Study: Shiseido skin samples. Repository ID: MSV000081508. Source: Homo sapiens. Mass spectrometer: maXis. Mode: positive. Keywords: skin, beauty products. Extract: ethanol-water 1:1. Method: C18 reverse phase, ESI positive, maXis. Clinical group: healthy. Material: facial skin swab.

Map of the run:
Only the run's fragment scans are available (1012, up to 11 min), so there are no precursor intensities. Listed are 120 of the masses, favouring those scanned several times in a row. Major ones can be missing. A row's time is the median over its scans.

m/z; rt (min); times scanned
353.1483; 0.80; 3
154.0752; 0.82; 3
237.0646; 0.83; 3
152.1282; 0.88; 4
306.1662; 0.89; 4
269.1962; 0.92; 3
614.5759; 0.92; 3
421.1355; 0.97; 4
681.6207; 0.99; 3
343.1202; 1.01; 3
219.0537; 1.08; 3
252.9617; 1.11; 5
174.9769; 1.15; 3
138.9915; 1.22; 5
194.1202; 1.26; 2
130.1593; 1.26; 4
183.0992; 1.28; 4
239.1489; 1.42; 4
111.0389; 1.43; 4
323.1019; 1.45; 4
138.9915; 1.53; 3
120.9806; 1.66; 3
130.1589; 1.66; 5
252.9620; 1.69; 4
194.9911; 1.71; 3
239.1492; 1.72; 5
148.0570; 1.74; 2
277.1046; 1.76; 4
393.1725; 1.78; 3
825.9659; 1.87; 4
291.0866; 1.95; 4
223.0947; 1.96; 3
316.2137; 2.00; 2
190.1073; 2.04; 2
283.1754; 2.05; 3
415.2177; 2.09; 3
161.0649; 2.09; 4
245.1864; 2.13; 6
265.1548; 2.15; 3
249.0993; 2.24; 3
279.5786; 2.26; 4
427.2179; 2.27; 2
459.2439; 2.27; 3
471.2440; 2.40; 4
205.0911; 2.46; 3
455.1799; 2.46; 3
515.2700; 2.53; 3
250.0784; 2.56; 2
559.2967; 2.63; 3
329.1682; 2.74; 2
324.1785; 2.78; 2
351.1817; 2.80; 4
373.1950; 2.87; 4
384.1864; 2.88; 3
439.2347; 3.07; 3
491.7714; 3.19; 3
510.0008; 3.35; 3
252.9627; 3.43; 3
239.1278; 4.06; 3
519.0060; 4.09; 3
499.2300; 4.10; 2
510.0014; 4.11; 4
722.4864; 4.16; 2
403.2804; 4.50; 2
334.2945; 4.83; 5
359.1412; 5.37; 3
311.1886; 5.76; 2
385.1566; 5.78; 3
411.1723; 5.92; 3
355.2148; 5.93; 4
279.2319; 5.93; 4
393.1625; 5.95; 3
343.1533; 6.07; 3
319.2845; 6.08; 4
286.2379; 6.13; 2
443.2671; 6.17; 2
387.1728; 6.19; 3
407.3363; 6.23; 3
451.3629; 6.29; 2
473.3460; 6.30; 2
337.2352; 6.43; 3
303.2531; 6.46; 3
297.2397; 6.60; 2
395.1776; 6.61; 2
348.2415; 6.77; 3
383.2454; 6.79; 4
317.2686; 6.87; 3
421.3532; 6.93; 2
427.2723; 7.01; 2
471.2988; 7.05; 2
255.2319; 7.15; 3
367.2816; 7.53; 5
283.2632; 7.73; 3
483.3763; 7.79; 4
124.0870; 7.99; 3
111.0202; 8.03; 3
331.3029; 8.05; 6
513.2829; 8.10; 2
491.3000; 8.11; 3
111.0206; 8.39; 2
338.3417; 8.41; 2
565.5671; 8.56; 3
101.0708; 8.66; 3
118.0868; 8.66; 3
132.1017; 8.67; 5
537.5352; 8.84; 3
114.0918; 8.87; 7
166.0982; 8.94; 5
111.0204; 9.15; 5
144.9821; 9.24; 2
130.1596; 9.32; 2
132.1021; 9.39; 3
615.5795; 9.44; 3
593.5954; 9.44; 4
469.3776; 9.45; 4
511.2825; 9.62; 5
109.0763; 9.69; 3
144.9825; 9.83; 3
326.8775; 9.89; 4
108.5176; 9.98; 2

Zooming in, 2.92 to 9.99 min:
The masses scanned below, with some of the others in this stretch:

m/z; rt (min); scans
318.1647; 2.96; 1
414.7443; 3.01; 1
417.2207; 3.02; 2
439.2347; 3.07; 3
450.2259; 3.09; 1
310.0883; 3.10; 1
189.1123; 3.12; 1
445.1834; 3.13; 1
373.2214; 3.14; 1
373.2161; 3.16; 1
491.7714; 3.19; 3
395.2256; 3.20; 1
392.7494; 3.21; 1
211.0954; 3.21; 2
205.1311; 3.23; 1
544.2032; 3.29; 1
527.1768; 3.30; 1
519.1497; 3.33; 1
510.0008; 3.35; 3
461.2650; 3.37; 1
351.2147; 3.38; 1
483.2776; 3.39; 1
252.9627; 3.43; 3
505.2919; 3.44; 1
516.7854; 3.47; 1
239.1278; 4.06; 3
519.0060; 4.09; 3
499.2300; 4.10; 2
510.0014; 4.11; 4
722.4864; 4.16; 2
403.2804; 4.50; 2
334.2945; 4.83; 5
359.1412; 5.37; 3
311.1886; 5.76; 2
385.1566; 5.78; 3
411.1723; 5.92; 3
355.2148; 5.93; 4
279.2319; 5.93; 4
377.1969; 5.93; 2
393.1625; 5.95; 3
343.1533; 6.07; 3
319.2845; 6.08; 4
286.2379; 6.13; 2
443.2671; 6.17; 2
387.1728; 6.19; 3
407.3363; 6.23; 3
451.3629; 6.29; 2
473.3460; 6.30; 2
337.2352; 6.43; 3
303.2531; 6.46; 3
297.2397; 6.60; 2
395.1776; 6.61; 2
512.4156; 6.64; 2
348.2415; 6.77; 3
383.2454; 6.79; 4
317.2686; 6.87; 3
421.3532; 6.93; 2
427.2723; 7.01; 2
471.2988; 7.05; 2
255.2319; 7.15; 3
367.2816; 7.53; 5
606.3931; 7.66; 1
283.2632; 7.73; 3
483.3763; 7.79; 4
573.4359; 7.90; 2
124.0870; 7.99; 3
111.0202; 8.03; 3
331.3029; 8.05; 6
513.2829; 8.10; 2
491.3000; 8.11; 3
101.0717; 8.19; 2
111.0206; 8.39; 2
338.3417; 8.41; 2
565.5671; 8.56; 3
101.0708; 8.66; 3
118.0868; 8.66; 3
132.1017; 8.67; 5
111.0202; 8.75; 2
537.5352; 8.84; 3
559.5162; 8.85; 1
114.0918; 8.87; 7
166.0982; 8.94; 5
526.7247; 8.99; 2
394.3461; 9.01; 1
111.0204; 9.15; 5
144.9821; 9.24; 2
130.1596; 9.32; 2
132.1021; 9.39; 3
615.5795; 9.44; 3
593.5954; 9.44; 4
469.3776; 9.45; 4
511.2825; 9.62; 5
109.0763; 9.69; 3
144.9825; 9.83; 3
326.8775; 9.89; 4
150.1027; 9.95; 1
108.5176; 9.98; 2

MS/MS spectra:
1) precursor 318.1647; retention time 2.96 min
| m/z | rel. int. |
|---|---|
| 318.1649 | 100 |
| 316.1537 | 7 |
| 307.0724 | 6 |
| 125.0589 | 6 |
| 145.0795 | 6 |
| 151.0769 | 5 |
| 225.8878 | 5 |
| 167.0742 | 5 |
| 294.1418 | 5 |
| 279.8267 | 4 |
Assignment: Tentative composition C16H25NNaO4+. Another ion of the same compound would help confirm this.

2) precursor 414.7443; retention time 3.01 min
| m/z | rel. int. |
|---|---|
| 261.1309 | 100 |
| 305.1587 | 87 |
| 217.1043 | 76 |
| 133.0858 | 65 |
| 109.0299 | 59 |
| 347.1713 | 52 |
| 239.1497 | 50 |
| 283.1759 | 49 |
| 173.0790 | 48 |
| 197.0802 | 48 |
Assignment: Not annotated.

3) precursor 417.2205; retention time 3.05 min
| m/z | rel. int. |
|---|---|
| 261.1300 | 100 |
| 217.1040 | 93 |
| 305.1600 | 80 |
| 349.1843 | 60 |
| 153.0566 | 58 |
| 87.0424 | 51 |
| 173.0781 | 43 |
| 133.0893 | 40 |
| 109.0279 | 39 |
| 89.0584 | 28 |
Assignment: Low-mass fragments fit 89.0584 C4H9O2+, 87.0424 C4H7O2+. Commonly read as 89.0584 (polyethylene glycol unit), though other structures fit.

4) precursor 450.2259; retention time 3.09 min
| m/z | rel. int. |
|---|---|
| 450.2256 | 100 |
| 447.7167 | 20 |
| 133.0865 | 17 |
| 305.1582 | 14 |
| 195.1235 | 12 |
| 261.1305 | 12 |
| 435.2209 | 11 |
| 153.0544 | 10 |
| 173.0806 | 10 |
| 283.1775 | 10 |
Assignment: No confident match or formula.

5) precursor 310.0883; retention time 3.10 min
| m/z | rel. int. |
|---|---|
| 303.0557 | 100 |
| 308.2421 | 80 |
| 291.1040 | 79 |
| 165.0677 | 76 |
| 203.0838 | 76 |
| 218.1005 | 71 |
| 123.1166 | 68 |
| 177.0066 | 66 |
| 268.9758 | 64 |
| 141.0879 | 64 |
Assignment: No confident match or formula.

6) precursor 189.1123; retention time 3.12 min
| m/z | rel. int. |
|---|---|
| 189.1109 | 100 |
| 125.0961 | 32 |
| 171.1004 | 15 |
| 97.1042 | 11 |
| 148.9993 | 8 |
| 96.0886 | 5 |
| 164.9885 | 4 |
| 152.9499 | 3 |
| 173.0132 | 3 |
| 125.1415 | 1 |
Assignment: Tentatively Azelaic acid, O=C(O)CCCCCCCC(=O)O or a related isomer (C9H16O4, [M+H]+). A better scan would help confirm this. Estimated probability 0.52.
Peaks:
m/z 189.1109 C9H17O4+ (precursor)
m/z 171.1004 C9H15O3+
m/z 125.0961 C8H13O+
Possible structures for C9H16O4 [M+H]+ (probability):
Azelaic acid, O=C(O)CCCCCCCC(=O)O, p=0.46
none of these, p=0.54

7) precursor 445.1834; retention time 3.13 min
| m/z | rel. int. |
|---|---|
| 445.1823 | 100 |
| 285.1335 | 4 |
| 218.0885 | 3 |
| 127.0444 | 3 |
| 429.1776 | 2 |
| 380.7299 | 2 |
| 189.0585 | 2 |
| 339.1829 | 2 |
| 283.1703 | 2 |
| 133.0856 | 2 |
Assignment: Tentative composition C22H30NaO8+. Another ion of the same compound would help confirm this.

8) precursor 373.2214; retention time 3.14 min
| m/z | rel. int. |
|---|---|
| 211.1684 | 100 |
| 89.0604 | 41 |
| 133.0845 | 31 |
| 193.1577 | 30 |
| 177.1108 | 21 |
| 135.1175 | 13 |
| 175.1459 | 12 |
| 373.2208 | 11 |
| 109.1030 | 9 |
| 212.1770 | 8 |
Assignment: Tentative composition C19H33O7+. Estimated probability 0.73.
Peaks:
m/z 373.2208 C19H33O7+ (precursor)
m/z 211.1684 C13H23O2+
m/z 193.1577 C13H21O+
m/z 177.1108 C8H17O4+
m/z 135.1175 C10H15+
m/z 133.0845 C6H13O3+
m/z 109.1030 C8H13+
m/z 89.0604 C4H9O2+

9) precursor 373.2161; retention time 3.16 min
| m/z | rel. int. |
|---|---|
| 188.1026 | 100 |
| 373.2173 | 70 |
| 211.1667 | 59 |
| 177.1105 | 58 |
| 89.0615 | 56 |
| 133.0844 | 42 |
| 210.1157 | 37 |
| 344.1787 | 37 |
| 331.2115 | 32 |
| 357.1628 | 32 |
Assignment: Low-mass fragments fit 89.0615 C4H9O2+. Commonly read as 89.0615 (polyethylene glycol unit), though other structures fit.

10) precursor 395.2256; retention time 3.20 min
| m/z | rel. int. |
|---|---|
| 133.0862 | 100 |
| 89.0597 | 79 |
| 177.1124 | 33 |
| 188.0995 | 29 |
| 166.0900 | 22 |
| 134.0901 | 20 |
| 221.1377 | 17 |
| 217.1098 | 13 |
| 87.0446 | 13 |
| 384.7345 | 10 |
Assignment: Low-mass fragments fit 89.0597 C4H9O2+, 87.0446 C4H7O2+. Commonly read as 89.0597 (polyethylene glycol unit), though other structures fit.

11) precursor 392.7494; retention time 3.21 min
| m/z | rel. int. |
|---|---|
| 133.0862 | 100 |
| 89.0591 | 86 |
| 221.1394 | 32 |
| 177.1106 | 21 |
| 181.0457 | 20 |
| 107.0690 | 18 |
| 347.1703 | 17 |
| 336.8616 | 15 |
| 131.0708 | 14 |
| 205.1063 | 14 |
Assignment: Low-mass fragments fit 107.0690 C4H11O3+, 89.0591 C4H9O2+. Commonly read as 89.0591 (polyethylene glycol unit), though other structures fit.

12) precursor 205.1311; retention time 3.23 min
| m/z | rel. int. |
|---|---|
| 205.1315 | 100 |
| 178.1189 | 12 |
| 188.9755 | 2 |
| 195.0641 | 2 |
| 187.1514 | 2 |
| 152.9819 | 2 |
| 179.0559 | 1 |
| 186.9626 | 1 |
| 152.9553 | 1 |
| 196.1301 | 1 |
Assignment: The ion is C10H18N2NaO+. A better scan would help confirm this. Estimated probability 0.92.
Peaks:
m/z 205.1315 C10H18N2NaO+ (precursor)
m/z 178.1189 C9H17NNaO+

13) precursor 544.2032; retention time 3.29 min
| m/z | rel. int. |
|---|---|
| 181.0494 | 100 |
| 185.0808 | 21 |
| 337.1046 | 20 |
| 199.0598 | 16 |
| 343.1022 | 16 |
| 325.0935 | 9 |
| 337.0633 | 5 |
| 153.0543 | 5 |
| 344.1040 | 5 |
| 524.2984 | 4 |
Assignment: Likely formula C24H30O13 ([M+NH4]+, ion C24H34NO13+). Estimated probability 0.81.
Peaks:
m/z 343.1022 C15H19O9+
m/z 325.0935 C15H17O8+
m/z 199.0598 C9H11O5+
m/z 185.0808 C9H13O4+
m/z 181.0494 C9H9O4+
m/z 153.0543 C8H9O3+
Possible structures for C24H30O13 [M+NH4]+ (probability):
COc1cc(C(=O)OCC2OC(Oc3cc(OC)c(OC)c(OC)c3)C(O)C(O)C2O)cc(OC)c1O, p=0.20
none of these, p=0.80

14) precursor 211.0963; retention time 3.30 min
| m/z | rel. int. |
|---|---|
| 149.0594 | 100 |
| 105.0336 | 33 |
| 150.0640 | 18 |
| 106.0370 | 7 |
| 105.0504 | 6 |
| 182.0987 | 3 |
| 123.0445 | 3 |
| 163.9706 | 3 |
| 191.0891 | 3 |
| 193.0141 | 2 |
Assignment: [M+H]+ of C11H14O4; best candidate, uncertain: 2-(2-Hydroxyethoxy)ethyl benzoate, O=C(OCCOCCO)c1ccccc1. A better scan would help confirm this. Estimated probability 0.52.
Peaks:
m/z 149.0594 C9H9O2+
m/z 105.0336 C7H5O+
Possible structures for C11H14O4 [M+H]+ (probability):
2-(2-Hydroxyethoxy)ethyl benzoate, O=C(OCCOCCO)c1ccccc1, p=0.52
none of these, p=0.48

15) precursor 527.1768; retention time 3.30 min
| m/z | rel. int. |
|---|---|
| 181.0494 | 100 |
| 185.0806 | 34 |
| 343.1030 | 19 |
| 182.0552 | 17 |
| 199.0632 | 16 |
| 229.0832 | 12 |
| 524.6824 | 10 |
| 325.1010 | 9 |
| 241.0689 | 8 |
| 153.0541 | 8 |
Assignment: Appears at about the same time as scan 13, and together they fit one molecule, C24H30O13, as [M+NH4]+ there and [M+H]+ here. The ion is then C24H31O13+.
Peaks:
m/z 343.1030 C15H19O9+
m/z 241.0689 C11H13O6+
m/z 185.0806 C9H13O4+
m/z 181.0494 C9H9O4+
m/z 153.0541 C8H9O3+
Possible structures for C24H30O13 [M+H]+ (probability):
COc1cc(C(=O)OCC2OC(Oc3cc(OC)c(OC)c(OC)c3)C(O)C(O)C2O)cc(OC)c1O, p=0.14
none of these, p=0.86

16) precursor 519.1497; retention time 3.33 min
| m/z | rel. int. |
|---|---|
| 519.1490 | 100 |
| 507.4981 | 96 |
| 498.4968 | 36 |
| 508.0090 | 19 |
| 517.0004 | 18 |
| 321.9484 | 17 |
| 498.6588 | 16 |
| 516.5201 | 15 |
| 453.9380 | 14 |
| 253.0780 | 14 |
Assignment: Tentative composition C23H28NaO12+. Another ion of the same compound would help confirm this. Some main peaks are unassigned, so the spectrum may be mixed.

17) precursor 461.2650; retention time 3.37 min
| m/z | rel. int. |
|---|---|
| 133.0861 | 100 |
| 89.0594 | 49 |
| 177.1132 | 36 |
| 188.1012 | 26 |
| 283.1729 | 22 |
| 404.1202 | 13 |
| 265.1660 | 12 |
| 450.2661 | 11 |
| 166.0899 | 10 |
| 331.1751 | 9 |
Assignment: Low-mass fragments fit 89.0594 C4H9O2+. Commonly read as 89.0594 (polyethylene glycol unit), though other structures fit.

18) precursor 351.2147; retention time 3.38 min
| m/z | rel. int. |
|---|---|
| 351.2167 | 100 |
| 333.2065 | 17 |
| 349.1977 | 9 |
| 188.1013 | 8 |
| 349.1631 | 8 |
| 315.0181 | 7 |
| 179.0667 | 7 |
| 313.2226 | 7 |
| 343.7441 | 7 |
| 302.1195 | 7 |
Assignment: Tentative composition C18H32NaO5+. This spectrum alone may not be enough to confirm it.

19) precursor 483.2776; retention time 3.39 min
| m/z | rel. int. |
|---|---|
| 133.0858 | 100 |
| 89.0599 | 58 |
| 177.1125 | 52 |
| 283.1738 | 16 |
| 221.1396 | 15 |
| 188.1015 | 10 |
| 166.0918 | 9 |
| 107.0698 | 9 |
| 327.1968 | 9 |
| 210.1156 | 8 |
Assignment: Low-mass fragments fit 107.0698 C4H11O3+, 89.0599 C4H9O2+. Commonly read as 89.0599 (polyethylene glycol unit), though other structures fit.

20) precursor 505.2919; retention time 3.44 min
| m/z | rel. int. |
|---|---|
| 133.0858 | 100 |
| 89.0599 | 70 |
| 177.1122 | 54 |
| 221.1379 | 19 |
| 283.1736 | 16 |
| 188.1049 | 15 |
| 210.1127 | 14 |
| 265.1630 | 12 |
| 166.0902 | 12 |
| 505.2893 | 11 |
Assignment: The ion is C21H45O13+. Estimated probability 0.92.
Peaks:
m/z 505.2893 C21H45O13+ (precursor)
m/z 283.1736 C12H27O7+
m/z 265.1630 C12H25O6+
m/z 221.1379 C10H21O5+
m/z 177.1122 C8H17O4+
m/z 133.0858 C6H13O3+
m/z 89.0599 C4H9O2+

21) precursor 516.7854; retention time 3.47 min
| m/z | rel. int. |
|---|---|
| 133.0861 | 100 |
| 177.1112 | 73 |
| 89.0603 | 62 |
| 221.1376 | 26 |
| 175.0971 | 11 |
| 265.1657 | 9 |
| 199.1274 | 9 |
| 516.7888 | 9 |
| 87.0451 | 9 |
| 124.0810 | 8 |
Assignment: Low-mass fragments fit 89.0603 C4H9O2+, 87.0451 C4H7O2+. Commonly read as 89.0603 (polyethylene glycol unit), though other structures fit.

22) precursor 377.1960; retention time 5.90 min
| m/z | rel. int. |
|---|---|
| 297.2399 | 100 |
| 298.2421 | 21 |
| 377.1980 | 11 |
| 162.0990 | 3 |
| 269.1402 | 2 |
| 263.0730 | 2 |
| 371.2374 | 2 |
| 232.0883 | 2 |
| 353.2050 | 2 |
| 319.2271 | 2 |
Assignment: Likely formula C16H34O6S ([M+Na]+, ion C16H34NaO6S+). Estimated probability 0.97. Class: Organic sulfuric acids and derivatives.
Peaks:
m/z 377.1980 C16H34NaO6S+ (precursor)
m/z 297.2399 C16H34NaO3+
Possible structures for C16H34O6S [M+Na]+ (probability):
2-(2-dodecoxyethoxy)ethyl hydrogen sulfate, CCCCCCCCCCCCOCCOCCOS(=O)(=O)O, p=0.46
none of these, p=0.54

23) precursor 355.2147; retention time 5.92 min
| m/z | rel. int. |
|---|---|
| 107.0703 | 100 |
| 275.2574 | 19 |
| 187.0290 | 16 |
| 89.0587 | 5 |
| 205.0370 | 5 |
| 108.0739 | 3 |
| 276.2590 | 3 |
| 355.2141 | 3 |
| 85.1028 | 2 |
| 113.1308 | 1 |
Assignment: Elutes with scan 22, and together they fit one molecule, C16H34O6S, as [M+Na]+ there and [M+H]+ here. Likely 2-(2-dodecoxyethoxy)ethyl hydrogen sulfate, CCCCCCCCCCCCOCCOCCOS(=O)(=O)O or a close isomer (C16H34O6S, [M+H]+). Estimated probability 0.76. Class: Organic sulfuric acids and derivatives.
Peaks:
m/z 355.2141 C16H35O6S+ (precursor)
m/z 275.2574 C16H35O3+
m/z 187.0290 C4H11O6S+
m/z 107.0703 C4H11O3+
m/z 89.0587 C4H9O2+

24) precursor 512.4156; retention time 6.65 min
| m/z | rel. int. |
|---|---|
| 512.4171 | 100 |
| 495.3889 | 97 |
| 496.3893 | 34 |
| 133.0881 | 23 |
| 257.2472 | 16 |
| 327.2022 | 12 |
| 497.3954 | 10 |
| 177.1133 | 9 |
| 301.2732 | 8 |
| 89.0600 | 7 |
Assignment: The ion is C26H58NO8+. Estimated probability 0.99. Class: Organooxygen compounds.
Peaks:
m/z 512.4171 C26H58NO8+ (precursor)
m/z 495.3889 C26H55O8+
m/z 327.2022 C14H31O8+
m/z 257.2472 C16H33O2+
m/z 177.1133 C8H17O4+
m/z 89.0600 C4H9O2+

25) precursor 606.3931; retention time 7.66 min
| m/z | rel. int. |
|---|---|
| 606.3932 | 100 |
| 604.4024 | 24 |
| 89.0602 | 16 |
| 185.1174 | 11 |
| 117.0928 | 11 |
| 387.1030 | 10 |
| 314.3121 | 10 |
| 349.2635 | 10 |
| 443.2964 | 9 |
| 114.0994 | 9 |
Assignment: Low-mass fragments fit 117.0928 C6H13O2+, 89.0602 C4H9O2+. Commonly read as 89.0602 (polyethylene glycol unit), though other structures fit.

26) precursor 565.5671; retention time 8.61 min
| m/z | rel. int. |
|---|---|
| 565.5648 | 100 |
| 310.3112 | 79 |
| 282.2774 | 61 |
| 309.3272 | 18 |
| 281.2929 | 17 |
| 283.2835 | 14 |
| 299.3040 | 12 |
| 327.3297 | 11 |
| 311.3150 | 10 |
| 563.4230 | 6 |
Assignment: Likely N-[2-(hexadecanoylamino)ethyl]octadecanamide, CCCCCCCCCCCCCCCCCC(=O)NCCNC(=O)CCCCCCCCCCCCCCC or a close isomer (C36H72N2O2, [M+H]+). Estimated probability 0.71.
Peaks:
m/z 565.5648 C36H73N2O2+ (precursor)
m/z 327.3297 C21H43O2+
m/z 310.3112 C20H40NO+
m/z 309.3272 C20H41N2+
m/z 299.3040 C18H39N2O+
m/z 282.2774 C18H36NO+
m/z 281.2929 C18H37N2+

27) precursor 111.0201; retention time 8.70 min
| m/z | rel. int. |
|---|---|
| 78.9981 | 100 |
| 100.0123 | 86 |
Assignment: Tentative composition C2H8O3P+. A better scan would help confirm this.

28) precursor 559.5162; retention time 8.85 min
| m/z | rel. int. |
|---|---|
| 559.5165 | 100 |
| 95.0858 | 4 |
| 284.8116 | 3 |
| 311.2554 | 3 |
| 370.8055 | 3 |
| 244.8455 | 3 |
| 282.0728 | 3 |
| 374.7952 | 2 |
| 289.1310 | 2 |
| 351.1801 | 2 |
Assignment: Tentative composition C34H68N2NaO2+. Another ion of the same compound would help confirm this.

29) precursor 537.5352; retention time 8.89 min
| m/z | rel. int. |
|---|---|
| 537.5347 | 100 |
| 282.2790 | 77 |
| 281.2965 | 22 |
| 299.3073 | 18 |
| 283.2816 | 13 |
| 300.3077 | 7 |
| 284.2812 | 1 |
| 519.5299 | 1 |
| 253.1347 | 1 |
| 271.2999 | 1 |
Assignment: Tentatively N-[2-(hexadecanoylamino)ethyl]hexadecanamide, CCCCCCCCCCCCCCCC(=O)NCCNC(=O)CCCCCCCCCCCCCCC or a related isomer (C34H68N2O2, [M+H]+). Estimated probability 0.68. Class: Fatty Acyls.
Peaks:
m/z 537.5347 C34H69N2O2+ (precursor)
m/z 299.3073 C18H39N2O+
m/z 282.2790 C18H36NO+
m/z 281.2965 C18H37N2+

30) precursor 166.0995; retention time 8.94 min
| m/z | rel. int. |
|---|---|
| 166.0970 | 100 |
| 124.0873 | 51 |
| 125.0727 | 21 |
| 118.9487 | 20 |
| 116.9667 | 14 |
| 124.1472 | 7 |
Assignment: Tentative composition C8H12N3O+. A better scan would help confirm this. Estimated probability 0.78.
Peaks:
m/z 166.0970 C8H12N3O+ (precursor)
m/z 125.0727 C6H9N2O+
m/z 124.0873 C6H10N3+

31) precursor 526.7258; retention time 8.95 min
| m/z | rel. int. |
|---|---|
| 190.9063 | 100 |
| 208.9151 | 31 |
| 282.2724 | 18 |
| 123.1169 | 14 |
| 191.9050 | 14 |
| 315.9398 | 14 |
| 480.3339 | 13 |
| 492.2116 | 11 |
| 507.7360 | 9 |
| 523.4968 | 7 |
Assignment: Likely inorganic or metal-containing ion. Estimated probability 0.80.

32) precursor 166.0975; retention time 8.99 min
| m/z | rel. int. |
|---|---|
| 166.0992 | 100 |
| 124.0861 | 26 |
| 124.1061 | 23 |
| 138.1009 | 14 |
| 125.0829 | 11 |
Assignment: Likely formula C8H11N3O ([M+H]+, ion C8H12N3O+). A better scan would help confirm this. Estimated probability 0.85.
Peaks:
m/z 166.0992 C8H12N3O+ (precursor)
m/z 138.1009 C7H12N3+
m/z 124.0861 C6H10N3+
Possible structures for C8H11N3O [M+H]+ (probability):
N-(4,6-dimethylpyrimidin-2-yl)acetamide, CC(=O)Nc1nc(C)cc(C)n1, p=0.28
N-(2,4-diaminophenyl)acetamide, CC(=O)Nc1ccc(N)cc1N, p=0.04
none of these, p=0.68

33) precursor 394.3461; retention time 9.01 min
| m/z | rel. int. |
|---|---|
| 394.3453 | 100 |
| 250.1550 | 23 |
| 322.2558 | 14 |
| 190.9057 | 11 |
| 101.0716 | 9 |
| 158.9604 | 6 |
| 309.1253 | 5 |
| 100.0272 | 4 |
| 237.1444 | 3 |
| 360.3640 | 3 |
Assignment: Tentative composition C28H44N+. A better scan would help confirm this.

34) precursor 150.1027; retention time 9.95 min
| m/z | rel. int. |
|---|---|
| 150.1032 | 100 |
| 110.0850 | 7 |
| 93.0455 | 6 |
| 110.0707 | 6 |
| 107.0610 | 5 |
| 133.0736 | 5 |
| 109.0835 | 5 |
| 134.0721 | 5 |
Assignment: Likely formula C8H11N3 ([M+H]+, ion C8H12N3+). Estimated probability 0.91.
Peaks:
m/z 150.1032 C8H12N3+ (precursor)
m/z 134.0721 C7H8N3+
m/z 110.0707 C5H8N3+
m/z 107.0610 C6H7N2+
m/z 93.0455 C5H5N2+
Possible structures for C8H11N3 [M+H]+ (probability):
4-N-cyclopropylpyridine-3,4-diamine, Nc1cnccc1NC1CC1, p=0.14
1-methyl-N-[(Z)-prop-1-enyl]pyrazin-2-imine, CC=CN=c1cnccn1C, p=0.10
3-methyl-1,2,3,4-tetrahydropyrido[3,4-b]pyrazine, CC1CNc2ccncc2N1, p=0.08
7,7-dimethyl-5,6-dihydropyrrolo[3,4-d]pyrimidine, CC1(C)NCc2cncnc21, p=0.05
none of these, p=0.63

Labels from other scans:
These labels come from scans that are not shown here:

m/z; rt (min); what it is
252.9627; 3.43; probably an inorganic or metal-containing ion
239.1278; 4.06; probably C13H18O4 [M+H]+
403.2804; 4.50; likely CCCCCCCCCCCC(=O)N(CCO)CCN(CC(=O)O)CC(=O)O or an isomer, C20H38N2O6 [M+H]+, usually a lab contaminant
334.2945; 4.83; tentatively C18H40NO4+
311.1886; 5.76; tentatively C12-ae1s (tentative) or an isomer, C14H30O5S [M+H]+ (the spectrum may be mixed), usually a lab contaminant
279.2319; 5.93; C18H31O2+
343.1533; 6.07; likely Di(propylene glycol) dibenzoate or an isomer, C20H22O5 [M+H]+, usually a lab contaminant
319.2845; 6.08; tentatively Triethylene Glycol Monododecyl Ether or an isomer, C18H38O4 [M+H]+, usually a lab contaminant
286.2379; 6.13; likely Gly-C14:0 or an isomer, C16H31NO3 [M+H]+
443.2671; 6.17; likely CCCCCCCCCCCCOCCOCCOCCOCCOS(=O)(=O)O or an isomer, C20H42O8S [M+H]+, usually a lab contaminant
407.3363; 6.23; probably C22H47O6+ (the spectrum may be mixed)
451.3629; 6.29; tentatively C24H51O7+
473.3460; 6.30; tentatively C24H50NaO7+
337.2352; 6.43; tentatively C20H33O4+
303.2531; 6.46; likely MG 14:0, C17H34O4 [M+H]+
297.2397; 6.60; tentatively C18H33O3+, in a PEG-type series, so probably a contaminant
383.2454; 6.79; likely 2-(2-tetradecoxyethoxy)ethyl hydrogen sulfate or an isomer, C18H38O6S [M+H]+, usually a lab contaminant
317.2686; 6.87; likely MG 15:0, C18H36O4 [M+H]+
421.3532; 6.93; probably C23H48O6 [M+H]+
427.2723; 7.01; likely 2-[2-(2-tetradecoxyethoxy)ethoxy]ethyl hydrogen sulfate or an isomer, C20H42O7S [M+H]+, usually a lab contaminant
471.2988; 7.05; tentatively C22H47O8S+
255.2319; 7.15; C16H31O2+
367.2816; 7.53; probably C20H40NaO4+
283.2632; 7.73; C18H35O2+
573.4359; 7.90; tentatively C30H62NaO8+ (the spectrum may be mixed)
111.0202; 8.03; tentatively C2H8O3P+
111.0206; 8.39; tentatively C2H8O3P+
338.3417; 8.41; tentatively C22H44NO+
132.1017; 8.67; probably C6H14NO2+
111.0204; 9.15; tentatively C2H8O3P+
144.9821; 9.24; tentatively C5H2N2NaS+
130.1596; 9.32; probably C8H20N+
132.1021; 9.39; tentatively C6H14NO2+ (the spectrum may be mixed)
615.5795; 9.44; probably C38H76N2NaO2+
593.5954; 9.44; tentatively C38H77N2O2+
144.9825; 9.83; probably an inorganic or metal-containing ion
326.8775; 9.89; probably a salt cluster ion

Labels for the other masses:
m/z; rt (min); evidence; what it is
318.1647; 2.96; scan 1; tentatively C16H25NNaO4+
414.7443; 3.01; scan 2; unassigned
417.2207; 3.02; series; likely a PEG-type polymer or detergent, one of a series 44.026 Da apart in neutral mass
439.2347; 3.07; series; likely a PEG-type polymer or detergent, one of a series 44.026 Da apart in neutral mass
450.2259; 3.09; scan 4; unassigned
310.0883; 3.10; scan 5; unassigned
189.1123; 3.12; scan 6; tentatively Azelaic acid or an isomer, C9H16O4 [M+H]+
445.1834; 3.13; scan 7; tentatively C22H30NaO8+
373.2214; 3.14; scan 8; tentatively C19H33O7+
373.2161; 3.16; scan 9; unassigned
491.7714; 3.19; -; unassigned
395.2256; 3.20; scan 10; unassigned
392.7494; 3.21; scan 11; unassigned
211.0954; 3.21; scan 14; tentatively 2-(2-Hydroxyethoxy)ethyl benzoate, C11H14O4 [M+H]+, usually a lab contaminant
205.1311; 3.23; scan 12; probably C10H18N2NaO+
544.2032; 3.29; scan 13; probably C24H30O13 [M+NH4]+
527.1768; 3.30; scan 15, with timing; probably [M+H]+ of the molecule that gives 544.2032 (C24H30O13)
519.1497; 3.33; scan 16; tentatively C23H28NaO12+ (the spectrum may be mixed)
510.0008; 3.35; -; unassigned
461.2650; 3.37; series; likely a PEG-type polymer or detergent, one of a series 44.026 Da apart in neutral mass
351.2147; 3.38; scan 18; tentatively C18H32NaO5+
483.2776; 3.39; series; likely a PEG-type polymer or detergent, one of a series 44.026 Da apart in neutral mass
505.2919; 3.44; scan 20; C21H45O13+, in a PEG-type series, so probably a contaminant
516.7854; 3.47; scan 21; unassigned
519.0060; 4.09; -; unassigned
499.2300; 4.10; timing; probably [2M+Na]+ of the molecule that gives 239.1278 (C13H18O4)
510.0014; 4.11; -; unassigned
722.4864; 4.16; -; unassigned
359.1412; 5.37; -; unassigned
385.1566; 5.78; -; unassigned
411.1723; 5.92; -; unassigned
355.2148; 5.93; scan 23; likely 2-(2-dodecoxyethoxy)ethyl hydrogen sulfate or an isomer, C16H34O6S [M+H]+, usually a lab contaminant
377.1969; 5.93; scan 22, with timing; probably [M+Na]+ of the molecule that gives 355.2148 (likely 2-(2-dodecoxyethoxy)ethyl hydrogen sulfate or an isomer), usually a lab contaminant
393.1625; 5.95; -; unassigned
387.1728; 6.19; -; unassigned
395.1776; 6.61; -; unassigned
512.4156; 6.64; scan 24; C26H58NO8+
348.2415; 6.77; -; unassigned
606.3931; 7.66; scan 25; unassigned
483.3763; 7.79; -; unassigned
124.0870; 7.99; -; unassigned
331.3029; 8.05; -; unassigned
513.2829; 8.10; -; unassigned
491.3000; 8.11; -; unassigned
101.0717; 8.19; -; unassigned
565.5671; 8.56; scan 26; likely N-[2-(hexadecanoylamino)ethyl]octadecanamide or an isomer, C36H72N2O2 [M+H]+, usually a lab contaminant
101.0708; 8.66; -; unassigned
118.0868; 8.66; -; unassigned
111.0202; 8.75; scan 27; tentatively C2H8O3P+
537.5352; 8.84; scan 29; tentatively N-[2-(hexadecanoylamino)ethyl]hexadecanamide or an isomer, C34H68N2O2 [M+H]+, usually a lab contaminant
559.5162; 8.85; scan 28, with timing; probably [M+Na]+ of the molecule that gives 537.5352 (tentatively N-[2-(hexadecanoylamino)ethyl]hexadecanamide or an isomer), usually a lab contaminant
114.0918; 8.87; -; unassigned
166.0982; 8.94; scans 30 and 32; probably C8H11N3O [M+H]+
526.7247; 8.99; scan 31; probably an inorganic or metal-containing ion
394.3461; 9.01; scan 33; tentatively C28H44N+
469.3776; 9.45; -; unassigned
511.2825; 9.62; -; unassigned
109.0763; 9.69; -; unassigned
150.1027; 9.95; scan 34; probably C8H11N3 [M+H]+
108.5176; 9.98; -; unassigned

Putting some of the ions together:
- At 3.29 min, 2 masses probably come from one molecule, C24H30O13: 544.2032 [M+NH4]+ and 527.1768 [M+H]+.
- At 4.06 min, 2 masses probably come from one molecule, C13H18O4: 239.1278 [M+H]+ and 499.2300 [2M+Na]+.
- At 5.93 min, 2 masses probably come from one molecule, likely 2-(2-dodecoxyethoxy)ethyl hydrogen sulfate or an isomer (C16H34O6S), usually a lab contaminant: 355.2148 [M+H]+ and 377.1969 [M+Na]+.
- At 8.84 min, 2 masses probably come from one molecule, tentatively N-[2-(hexadecanoylamino)ethyl]hexadecanamide or an isomer (C34H68N2O2), usually a lab contaminant: 537.5352 [M+H]+ and 559.5162 [M+Na]+.